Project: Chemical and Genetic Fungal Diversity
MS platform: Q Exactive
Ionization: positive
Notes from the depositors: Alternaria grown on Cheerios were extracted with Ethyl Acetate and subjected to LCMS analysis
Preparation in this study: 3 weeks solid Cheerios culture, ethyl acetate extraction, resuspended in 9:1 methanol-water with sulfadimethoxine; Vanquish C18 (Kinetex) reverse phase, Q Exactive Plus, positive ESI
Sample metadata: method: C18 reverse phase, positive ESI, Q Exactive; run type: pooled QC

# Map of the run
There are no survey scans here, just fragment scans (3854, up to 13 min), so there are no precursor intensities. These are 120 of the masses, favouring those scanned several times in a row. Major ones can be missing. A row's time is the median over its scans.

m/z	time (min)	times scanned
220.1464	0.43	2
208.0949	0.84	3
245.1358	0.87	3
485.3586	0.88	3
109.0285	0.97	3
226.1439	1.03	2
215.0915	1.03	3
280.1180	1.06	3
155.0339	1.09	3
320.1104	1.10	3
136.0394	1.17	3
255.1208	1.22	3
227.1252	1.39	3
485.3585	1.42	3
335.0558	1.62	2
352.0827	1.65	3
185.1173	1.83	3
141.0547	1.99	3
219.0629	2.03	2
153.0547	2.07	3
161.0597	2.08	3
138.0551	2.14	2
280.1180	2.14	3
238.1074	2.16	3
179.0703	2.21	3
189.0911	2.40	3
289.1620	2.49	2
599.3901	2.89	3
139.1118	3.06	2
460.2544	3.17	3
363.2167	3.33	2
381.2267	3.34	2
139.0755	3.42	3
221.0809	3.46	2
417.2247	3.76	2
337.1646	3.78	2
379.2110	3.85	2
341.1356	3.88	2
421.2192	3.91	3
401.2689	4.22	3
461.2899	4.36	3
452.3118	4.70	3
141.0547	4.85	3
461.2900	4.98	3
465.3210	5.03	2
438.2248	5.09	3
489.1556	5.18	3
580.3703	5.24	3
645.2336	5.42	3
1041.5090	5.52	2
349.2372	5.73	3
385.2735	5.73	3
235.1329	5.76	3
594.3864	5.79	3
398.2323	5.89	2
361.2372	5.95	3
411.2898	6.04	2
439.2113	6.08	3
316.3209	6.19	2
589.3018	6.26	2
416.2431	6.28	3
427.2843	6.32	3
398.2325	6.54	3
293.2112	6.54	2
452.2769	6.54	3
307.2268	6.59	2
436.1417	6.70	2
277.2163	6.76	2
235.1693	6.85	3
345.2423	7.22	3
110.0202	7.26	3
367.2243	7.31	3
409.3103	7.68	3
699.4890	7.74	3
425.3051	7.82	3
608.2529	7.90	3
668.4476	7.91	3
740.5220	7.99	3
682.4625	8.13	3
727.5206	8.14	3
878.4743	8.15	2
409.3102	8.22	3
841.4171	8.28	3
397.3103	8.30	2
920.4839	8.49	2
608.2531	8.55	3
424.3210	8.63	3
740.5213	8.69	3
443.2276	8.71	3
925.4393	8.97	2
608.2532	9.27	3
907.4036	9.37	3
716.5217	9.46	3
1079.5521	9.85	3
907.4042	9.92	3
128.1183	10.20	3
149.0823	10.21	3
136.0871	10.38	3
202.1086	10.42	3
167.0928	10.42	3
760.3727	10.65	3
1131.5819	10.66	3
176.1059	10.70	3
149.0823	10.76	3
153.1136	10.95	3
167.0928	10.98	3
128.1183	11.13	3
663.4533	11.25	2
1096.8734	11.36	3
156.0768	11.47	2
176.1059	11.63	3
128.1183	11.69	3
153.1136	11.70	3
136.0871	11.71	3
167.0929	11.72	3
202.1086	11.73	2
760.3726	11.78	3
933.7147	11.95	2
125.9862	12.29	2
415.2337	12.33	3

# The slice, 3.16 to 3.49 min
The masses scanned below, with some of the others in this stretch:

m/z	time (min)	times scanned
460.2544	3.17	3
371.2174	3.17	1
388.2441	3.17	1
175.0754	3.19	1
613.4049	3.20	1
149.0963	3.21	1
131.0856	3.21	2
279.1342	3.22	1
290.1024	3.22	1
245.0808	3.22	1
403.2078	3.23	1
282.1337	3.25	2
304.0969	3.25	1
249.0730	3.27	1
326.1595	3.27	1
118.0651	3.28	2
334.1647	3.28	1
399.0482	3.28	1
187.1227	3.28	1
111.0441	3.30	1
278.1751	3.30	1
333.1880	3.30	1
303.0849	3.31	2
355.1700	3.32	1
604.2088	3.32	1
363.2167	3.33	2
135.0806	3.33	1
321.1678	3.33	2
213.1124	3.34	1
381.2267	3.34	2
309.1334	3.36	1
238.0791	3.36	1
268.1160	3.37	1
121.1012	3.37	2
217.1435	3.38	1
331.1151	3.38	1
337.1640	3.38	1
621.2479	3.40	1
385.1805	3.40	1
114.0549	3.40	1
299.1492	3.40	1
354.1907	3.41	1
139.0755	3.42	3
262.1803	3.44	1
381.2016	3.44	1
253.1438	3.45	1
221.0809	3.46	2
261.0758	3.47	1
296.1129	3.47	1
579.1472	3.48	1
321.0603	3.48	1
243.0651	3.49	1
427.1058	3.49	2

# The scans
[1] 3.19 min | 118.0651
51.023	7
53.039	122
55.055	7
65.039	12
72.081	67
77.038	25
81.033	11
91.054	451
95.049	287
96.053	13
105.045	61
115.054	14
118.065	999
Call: Composition C8H8N+; not identified further.
Peak assignments:
53.039: C4H5+
77.038: C6H5+
91.054: C7H7+
118.065: precursor

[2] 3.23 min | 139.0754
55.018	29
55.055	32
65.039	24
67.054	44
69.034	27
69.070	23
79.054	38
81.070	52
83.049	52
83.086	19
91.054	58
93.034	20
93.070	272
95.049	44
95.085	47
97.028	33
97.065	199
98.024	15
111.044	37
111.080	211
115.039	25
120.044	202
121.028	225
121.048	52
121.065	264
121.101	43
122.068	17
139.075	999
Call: Composition C8H11O2+; not identified further. May be an in-source fragment.
Peak assignments:
55.018: C3H3O+
55.055: C4H7+
65.039: C5H5+
67.054: C5H7+
69.034: C4H5O+
69.070: C5H9+
79.054: C6H7+
81.070: C6H9+
83.049: C5H7O+
83.086: C6H11+
91.054: C7H7+
93.034: C6H5O+
93.070: C7H9+
95.049: C6H7O+
95.085: C7H11+
97.028: C5H5O2+
97.065: C6H9O+
111.044: C6H7O2+
111.080: C7H11O+
121.065: C8H9O+
139.075: precursor

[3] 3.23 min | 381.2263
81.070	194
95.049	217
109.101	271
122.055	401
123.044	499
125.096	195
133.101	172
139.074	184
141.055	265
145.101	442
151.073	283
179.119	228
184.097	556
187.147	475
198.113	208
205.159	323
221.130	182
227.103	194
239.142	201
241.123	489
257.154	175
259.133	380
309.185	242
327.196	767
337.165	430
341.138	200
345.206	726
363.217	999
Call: Precursor loses H2O to 363.217, 2 H2O to 345.206, 3 H2O to 327.196. By mass alone: 145.101 C11H13+, 141.055 C7H9O3+, 133.101 C10H13+, 125.096 C8H13O+, 123.044 C7H7O2+, 109.101 C8H13+, 95.049 C6H7O+, 81.070 C6H9+. No formula scored well. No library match.

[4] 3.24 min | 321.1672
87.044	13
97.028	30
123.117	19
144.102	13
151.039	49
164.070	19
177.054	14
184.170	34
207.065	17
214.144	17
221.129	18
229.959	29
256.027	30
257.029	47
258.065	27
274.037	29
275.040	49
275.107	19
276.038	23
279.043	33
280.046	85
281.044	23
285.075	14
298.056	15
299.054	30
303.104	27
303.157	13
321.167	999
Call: Precursor loses H2O to 303.157. By mass alone: 144.102 C7H14NO2+, 123.117 C9H15+, 97.028 C5H5O2+, 87.044 C4H7O2+. No formula scored well. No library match.

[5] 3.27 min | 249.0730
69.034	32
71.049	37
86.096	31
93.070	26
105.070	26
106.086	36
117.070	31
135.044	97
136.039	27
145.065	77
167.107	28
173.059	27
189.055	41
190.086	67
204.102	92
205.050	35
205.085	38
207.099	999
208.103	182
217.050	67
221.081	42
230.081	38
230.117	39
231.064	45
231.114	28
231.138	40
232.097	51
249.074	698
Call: Composition C11H14NaO5+; not identified further. A better scan would help confirm this. Some main peaks are unassigned, so the spectrum may be mixed.

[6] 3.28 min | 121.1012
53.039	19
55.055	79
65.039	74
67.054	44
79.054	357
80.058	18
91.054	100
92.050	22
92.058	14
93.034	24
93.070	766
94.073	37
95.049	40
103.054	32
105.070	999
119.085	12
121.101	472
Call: Composition C9H13+; not identified further.
Peak assignments:
55.055: C4H7+
65.039: C5H5+
67.054: C5H7+
79.054: C6H7+
91.054: C7H7+
93.070: C7H9+
105.070: C8H9+
121.101: precursor

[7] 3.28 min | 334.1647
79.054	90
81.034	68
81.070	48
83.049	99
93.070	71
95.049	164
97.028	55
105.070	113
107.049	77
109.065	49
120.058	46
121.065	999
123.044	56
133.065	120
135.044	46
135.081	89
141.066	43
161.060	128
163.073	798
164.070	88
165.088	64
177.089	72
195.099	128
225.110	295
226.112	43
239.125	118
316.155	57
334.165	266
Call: Ion formula probably C18H24NO5+.
Peak assignments:
79.054: C6H7+
81.034: C5H5O+
81.070: C6H9+
83.049: C5H7O+
93.070: C7H9+
95.049: C6H7O+
97.028: C5H5O2+
105.070: C8H9+
107.049: C7H7O+
109.065: C7H9O+
121.065: C8H9O+
123.044: C7H7O2+
133.065: C9H9O+
135.044: C8H7O2+
135.081: C9H11O+
161.060: C10H9O2+
164.070: C9H10NO2+
316.155: C18H22NO4+
334.165: precursor

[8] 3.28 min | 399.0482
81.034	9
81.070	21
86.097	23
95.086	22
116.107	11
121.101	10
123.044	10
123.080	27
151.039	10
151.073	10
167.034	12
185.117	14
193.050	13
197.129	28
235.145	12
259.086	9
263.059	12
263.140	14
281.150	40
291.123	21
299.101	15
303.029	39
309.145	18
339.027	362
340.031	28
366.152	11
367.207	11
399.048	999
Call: Precursor loses C2H4O2 to 339.027. By mass alone: 123.080 C8H11O+, 95.086 C7H11+, 86.097 C5H12N+, 81.070 C6H9+. No formula scored well. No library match.

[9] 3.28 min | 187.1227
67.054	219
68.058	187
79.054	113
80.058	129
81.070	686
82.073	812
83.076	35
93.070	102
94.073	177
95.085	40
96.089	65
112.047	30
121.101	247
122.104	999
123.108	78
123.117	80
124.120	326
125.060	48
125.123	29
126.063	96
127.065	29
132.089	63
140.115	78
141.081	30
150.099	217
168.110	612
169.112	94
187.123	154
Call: By mass alone: 93.070 C7H9+, 81.070 C6H9+, 79.054 C6H7+, 67.054 C5H7+. No formula scored well. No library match.

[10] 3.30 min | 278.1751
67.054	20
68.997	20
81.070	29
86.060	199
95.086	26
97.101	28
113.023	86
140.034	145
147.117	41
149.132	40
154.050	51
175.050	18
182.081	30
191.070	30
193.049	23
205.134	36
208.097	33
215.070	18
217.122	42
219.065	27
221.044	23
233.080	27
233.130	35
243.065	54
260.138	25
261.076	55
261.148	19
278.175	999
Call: C16H24NO3+; most likely C16H23NO3 as [M+H]+. No structure assigned.
Peak assignments:
67.054: C5H7+
68.997: C3HO2+
81.070: C6H9+
86.060: C4H8NO+
95.086: C7H11+
97.101: C7H13+
113.023: C5H5O3+
140.034: C6H6NO3+
147.117: C11H15+
149.132: C11H17+
154.050: C7H8NO3+
182.081: C9H12NO3+
191.070: C11H11O3+
208.097: C11H14NO3+
217.122: C14H17O2+
261.148: C16H21O3+
278.175: precursor

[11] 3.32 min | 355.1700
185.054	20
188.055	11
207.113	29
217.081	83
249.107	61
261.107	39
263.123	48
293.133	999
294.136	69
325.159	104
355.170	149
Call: Ion formula probably C12H24N6NaO5+.
Peak assignments:
249.107: C8H14N6NaO2+
263.123: C9H16N6NaO2+
293.133: C10H18N6NaO3+
325.159: C11H22N6NaO4+
355.170: precursor
Chance of each structure for C12H24N6O5 [M+Na]+:
COCN(COC)c1nc(NCO)nc(N(COC)COC)n1 0.20
COCNc1nc(N(CO)COC)nc(N(COC)COC)n1 0.15
something else 0.65

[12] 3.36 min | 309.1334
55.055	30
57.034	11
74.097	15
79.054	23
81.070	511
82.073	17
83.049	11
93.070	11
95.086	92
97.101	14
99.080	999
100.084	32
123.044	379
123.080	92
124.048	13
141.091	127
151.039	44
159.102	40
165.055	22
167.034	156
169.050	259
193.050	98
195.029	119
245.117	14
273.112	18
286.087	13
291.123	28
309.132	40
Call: Tentatively 11-Hydroxycurvularin, CC1CCCC(O)CC(=O)c2c(O)cc(O)cc2CC(=O)O1 (C16H20O6, [M+H]+).
Peak assignments:
81.070: C6H9+
95.086: C7H11+
99.080: C6H11O+
123.044: C7H7O2+
123.080: C8H11O+
141.091: C8H13O2+
151.039: C8H7O3+
159.102: C8H15O3+
167.034: C8H7O4+
169.050: C8H9O4+
193.050: C10H9O4+
195.029: C9H7O5+
309.132: precursor
Chance of each structure for C16H20O6 [M+H]+:
11-Hydroxycurvularin, CC1CCCC(O)CC(=O)c2c(O)cc(O)cc2CC(=O)O1 0.68
Curvulone C, CC1CCCC(CC(=O)c2c(O)cc(O)cc2CC(=O)O)O1 0.09
Sumalactone D, CC(O)C1CCCCC(=O)c2c(O)cc(O)cc2CC(=O)O1 0.04
something else 0.19

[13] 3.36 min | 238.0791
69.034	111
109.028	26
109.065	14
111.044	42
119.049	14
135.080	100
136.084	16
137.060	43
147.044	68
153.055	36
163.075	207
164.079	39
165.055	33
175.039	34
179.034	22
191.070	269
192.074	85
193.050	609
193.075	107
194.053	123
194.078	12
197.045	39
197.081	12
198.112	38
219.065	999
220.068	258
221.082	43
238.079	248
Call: Tentatively Radicinin, CC=Cc1cc2c(c(=O)o1)C(=O)C(O)C(C)O2 (C12H12O5, [M+H]+). What was isolated is the M+1 isotope of that ion.

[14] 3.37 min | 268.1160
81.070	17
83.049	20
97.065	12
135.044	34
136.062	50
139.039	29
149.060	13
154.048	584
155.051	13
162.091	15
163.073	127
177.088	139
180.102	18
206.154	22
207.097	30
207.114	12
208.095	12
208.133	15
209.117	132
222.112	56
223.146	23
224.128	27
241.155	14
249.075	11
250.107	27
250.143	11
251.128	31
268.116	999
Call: By mass alone: 136.062 C5H6N5+. Tentative formulas, best first: C11H19NNaO5+, score 0.11; C11H17F3NO3+, score 0.08. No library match.

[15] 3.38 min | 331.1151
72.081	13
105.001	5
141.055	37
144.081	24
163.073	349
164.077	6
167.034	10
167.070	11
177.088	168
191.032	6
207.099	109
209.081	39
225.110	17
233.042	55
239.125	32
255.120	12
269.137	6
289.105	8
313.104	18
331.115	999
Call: Comes out with scan 12, and together they fit one molecule, C16H20O6, as [M+H]+ there and [M+Na]+ here. The ion is then C16H20NaO6+.
Peak assignments:
141.055: C7H9O3+
163.073: C8H12NaO2+
177.088: C9H14NaO2+
207.099: C10H16NaO3+
209.081: C11H13O4+
233.042: C10H10NaO5+
313.104: C16H18NaO5+
331.115: precursor
Chance of each structure for C16H20O6 [M+Na]+:
11-Hydroxycurvularin, CC1CCCC(O)CC(=O)c2c(O)cc(O)cc2CC(=O)O1 0.19
Curvulone C, CC1CCCC(CC(=O)c2c(O)cc(O)cc2CC(=O)O)O1 0.03
something else 0.78

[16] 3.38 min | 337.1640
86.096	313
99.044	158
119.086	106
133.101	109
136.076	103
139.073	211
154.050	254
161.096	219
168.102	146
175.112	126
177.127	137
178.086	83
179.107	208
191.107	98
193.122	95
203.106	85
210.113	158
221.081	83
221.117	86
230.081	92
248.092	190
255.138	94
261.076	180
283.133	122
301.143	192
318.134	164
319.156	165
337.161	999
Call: Precursor loses 2 H2O to 301.143, 3 H2O to 283.133, C6H10O4 to 191.107, C6H10O5 to 175.112. By mass alone: 136.076 C8H10NO+, 133.101 C10H13+, 119.086 C9H11+, 99.044 C5H7O2+, 86.096 C5H12N+. Possible markers: 136.076 (tyrosine immonium), 86.096 (leucine or isoleucine immonium). No formula scored well. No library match.

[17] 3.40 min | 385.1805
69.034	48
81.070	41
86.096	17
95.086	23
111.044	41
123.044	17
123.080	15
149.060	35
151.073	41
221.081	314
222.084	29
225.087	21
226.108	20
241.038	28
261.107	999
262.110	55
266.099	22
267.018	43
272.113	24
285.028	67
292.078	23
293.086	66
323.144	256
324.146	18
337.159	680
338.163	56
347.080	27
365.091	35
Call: C13H26N6NaO6+; most likely C13H26N6O6 as [M+Na]+. No structure assigned. A better scan would help confirm this.
Peak assignments:
69.034: C4H5O+
81.070: C6H9+
111.044: C6H7O2+
261.107: C8H15N5O5+•
323.144: C11H20N6NaO4+
337.159: C12H22N6NaO4+
Chance of each structure for C13H26N6O6 [M+Na]+:
COCN(CO)c1nc(N(CO)COC)nc(N(COC)COC)n1 0.38
COCN(COC)c1nc(N(CO)CO)nc(N(COC)COC)n1 0.07
something else 0.55

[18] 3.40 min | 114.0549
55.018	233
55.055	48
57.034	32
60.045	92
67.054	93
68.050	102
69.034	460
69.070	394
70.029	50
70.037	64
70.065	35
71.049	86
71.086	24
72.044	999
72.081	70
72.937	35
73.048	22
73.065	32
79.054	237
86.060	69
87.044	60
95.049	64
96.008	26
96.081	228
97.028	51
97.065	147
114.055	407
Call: Composition C5H8NO2+; not identified further.
Peak assignments:
55.018: C3H3O+
55.055: C4H7+
60.045: C2H6NO+
68.050: C4H6N+
69.034: C4H5O+
70.029: C3H4NO+
71.049: C4H7O+
72.044: C3H6NO+
86.060: C4H8NO+
87.044: C4H7O2+
97.028: C5H5O2+
114.055: precursor

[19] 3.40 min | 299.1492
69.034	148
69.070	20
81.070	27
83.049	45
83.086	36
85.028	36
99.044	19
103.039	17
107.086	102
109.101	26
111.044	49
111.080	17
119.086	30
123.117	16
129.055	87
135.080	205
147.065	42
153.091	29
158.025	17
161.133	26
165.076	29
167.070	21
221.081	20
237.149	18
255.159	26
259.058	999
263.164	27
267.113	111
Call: Ion formula probably C15H23O6+. A better scan would help confirm this. Some main peaks are unassigned, so the spectrum may be mixed.

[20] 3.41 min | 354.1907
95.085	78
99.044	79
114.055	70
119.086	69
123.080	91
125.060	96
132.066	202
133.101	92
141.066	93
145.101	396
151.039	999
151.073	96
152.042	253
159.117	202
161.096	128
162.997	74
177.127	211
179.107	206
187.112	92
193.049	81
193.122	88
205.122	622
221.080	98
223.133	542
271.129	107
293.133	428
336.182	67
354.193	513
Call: Ion formula probably C18H28NO6+.
Peak assignments:
95.085: C7H11+
99.044: C5H7O2+
114.055: C5H8NO2+
119.086: C9H11+
123.080: C8H11O+
125.060: C7H9O2+
132.066: C5H10NO3+
133.101: C10H13+
145.101: C11H13+
151.039: C8H7O3+
159.117: C12H15+
161.096: C11H13O+
177.127: C12H17O+
179.107: C11H15O2+
187.112: C13H15O+
193.049: C10H9O4+
193.122: C12H17O2+
205.122: C13H17O2+
221.080: C12H13O4+
223.133: C13H19O3+
336.182: C18H26NO5+
354.193: precursor

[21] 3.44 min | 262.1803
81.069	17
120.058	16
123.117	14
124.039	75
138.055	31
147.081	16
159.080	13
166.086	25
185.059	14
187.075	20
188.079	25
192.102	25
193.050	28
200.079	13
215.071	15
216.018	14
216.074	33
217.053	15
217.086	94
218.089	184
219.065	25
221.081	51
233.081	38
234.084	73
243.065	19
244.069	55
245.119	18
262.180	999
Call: Composition C16H24NO2+; not identified further. This ion alone may not settle the call.

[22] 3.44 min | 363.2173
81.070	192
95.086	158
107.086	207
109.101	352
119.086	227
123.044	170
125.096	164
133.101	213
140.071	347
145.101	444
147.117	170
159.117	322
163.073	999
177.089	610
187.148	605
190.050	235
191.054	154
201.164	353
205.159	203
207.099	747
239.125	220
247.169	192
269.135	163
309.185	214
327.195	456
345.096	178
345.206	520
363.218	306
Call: Precursor loses H2O to 345.206, 2 H2O to 327.195, 3 H2O to 309.185, C6H10O5 to 201.164. By mass alone: 159.117 C12H15+, 147.117 C11H15+, 145.101 C11H13+, 140.071 C7H10NO2+, 133.101 C10H13+, 125.096 C8H13O+, 123.044 C7H7O2+, 119.086 C9H11+, 109.101 C8H13+, 107.086 C8H11+, 95.086 C7H11+, 81.070 C6H9+. No formula scored well. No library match.

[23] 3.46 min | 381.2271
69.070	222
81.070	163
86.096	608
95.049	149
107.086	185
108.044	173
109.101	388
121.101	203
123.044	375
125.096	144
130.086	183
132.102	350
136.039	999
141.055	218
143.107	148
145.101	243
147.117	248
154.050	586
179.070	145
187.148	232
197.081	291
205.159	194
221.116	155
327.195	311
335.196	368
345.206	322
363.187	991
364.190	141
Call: Precursor loses 2 H2O to 345.206, 3 H2O to 327.195. By mass alone: 154.050 C7H8NO3+, 147.117 C11H15+, 145.101 C11H13+, 143.107 C8H15O2+, 141.055 C7H9O3+, 132.102 C6H14NO2+, 130.086 C6H12NO2+, 125.096 C8H13O+, 123.044 C7H7O2+, 121.101 C9H13+, 109.101 C8H13+, 108.044 C6H6NO+, 107.086 C8H11+, 95.049 C6H7O+, 86.096 C5H12N+, 81.070 C6H9+, 69.070 C5H9+. Possible markers: 86.096 (leucine or isoleucine immonium). No formula scored well. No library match.

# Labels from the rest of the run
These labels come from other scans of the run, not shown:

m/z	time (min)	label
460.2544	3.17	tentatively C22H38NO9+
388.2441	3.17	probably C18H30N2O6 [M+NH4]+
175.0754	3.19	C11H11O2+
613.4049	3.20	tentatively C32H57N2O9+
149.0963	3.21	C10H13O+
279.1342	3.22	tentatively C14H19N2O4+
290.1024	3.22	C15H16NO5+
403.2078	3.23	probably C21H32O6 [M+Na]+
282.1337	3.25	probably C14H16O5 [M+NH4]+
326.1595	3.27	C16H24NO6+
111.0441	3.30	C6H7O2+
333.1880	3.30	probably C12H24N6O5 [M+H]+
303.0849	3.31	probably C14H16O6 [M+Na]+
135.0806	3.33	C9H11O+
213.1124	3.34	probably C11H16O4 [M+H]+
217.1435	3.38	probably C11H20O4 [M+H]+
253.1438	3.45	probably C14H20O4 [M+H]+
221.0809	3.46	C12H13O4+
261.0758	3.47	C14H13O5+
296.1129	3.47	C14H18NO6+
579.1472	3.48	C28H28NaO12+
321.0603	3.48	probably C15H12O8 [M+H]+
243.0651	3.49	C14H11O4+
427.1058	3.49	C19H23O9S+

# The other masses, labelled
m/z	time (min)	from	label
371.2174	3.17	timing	probably [M+H]+ of the molecule that gives 388.2441 (C18H30N2O6)
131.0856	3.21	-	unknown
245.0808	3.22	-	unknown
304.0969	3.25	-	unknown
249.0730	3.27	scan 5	probably C11H14NaO5+ (the spectrum may be mixed)
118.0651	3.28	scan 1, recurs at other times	C8H8N+ (perhaps background, or a peak's tail)
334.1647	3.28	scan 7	tentatively C18H24NO5+
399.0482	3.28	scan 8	unknown
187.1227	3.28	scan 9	unknown
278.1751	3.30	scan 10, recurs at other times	probably C16H23NO3 [M+H]+ (perhaps background, or a peak's tail)
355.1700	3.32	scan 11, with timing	probably [M+Na]+ of the molecule that gives 333.1880 (C12H24N6O5)
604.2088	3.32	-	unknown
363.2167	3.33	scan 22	unknown
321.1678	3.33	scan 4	unknown
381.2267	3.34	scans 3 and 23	unknown
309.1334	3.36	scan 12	tentatively 11-Hydroxycurvularin, C16H20O6 [M+H]+
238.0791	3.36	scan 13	perhaps an isotope peak of C12H13O5+
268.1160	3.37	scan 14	unknown
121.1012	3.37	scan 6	C9H13+
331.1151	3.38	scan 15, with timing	probably [M+Na]+ of the molecule that gives 309.1334 (tentatively 11-Hydroxycurvularin)
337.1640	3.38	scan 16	unknown
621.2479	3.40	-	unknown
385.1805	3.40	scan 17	probably C13H26N6O6 [M+Na]+
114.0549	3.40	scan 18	C5H8NO2+
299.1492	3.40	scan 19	tentatively C15H23O6+ (the spectrum may be mixed)
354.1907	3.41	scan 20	tentatively C18H28NO6+
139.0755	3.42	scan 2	C8H11O2+
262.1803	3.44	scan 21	probably C16H24NO2+
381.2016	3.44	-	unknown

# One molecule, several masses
- At 3.17 min, 2 masses probably come from one molecule, C18H30N2O6: 388.2441 [M+NH4]+ and 371.2174 [M+H]+.
- At 3.30 min, 2 masses probably come from one molecule, C12H24N6O5: 333.1880 [M+H]+ and 355.1700 [M+Na]+.
- At 3.36 min, 2 masses probably come from one molecule, tentatively 11-Hydroxycurvularin (C16H20O6): 309.1334 [M+H]+ and 331.1151 [M+Na]+.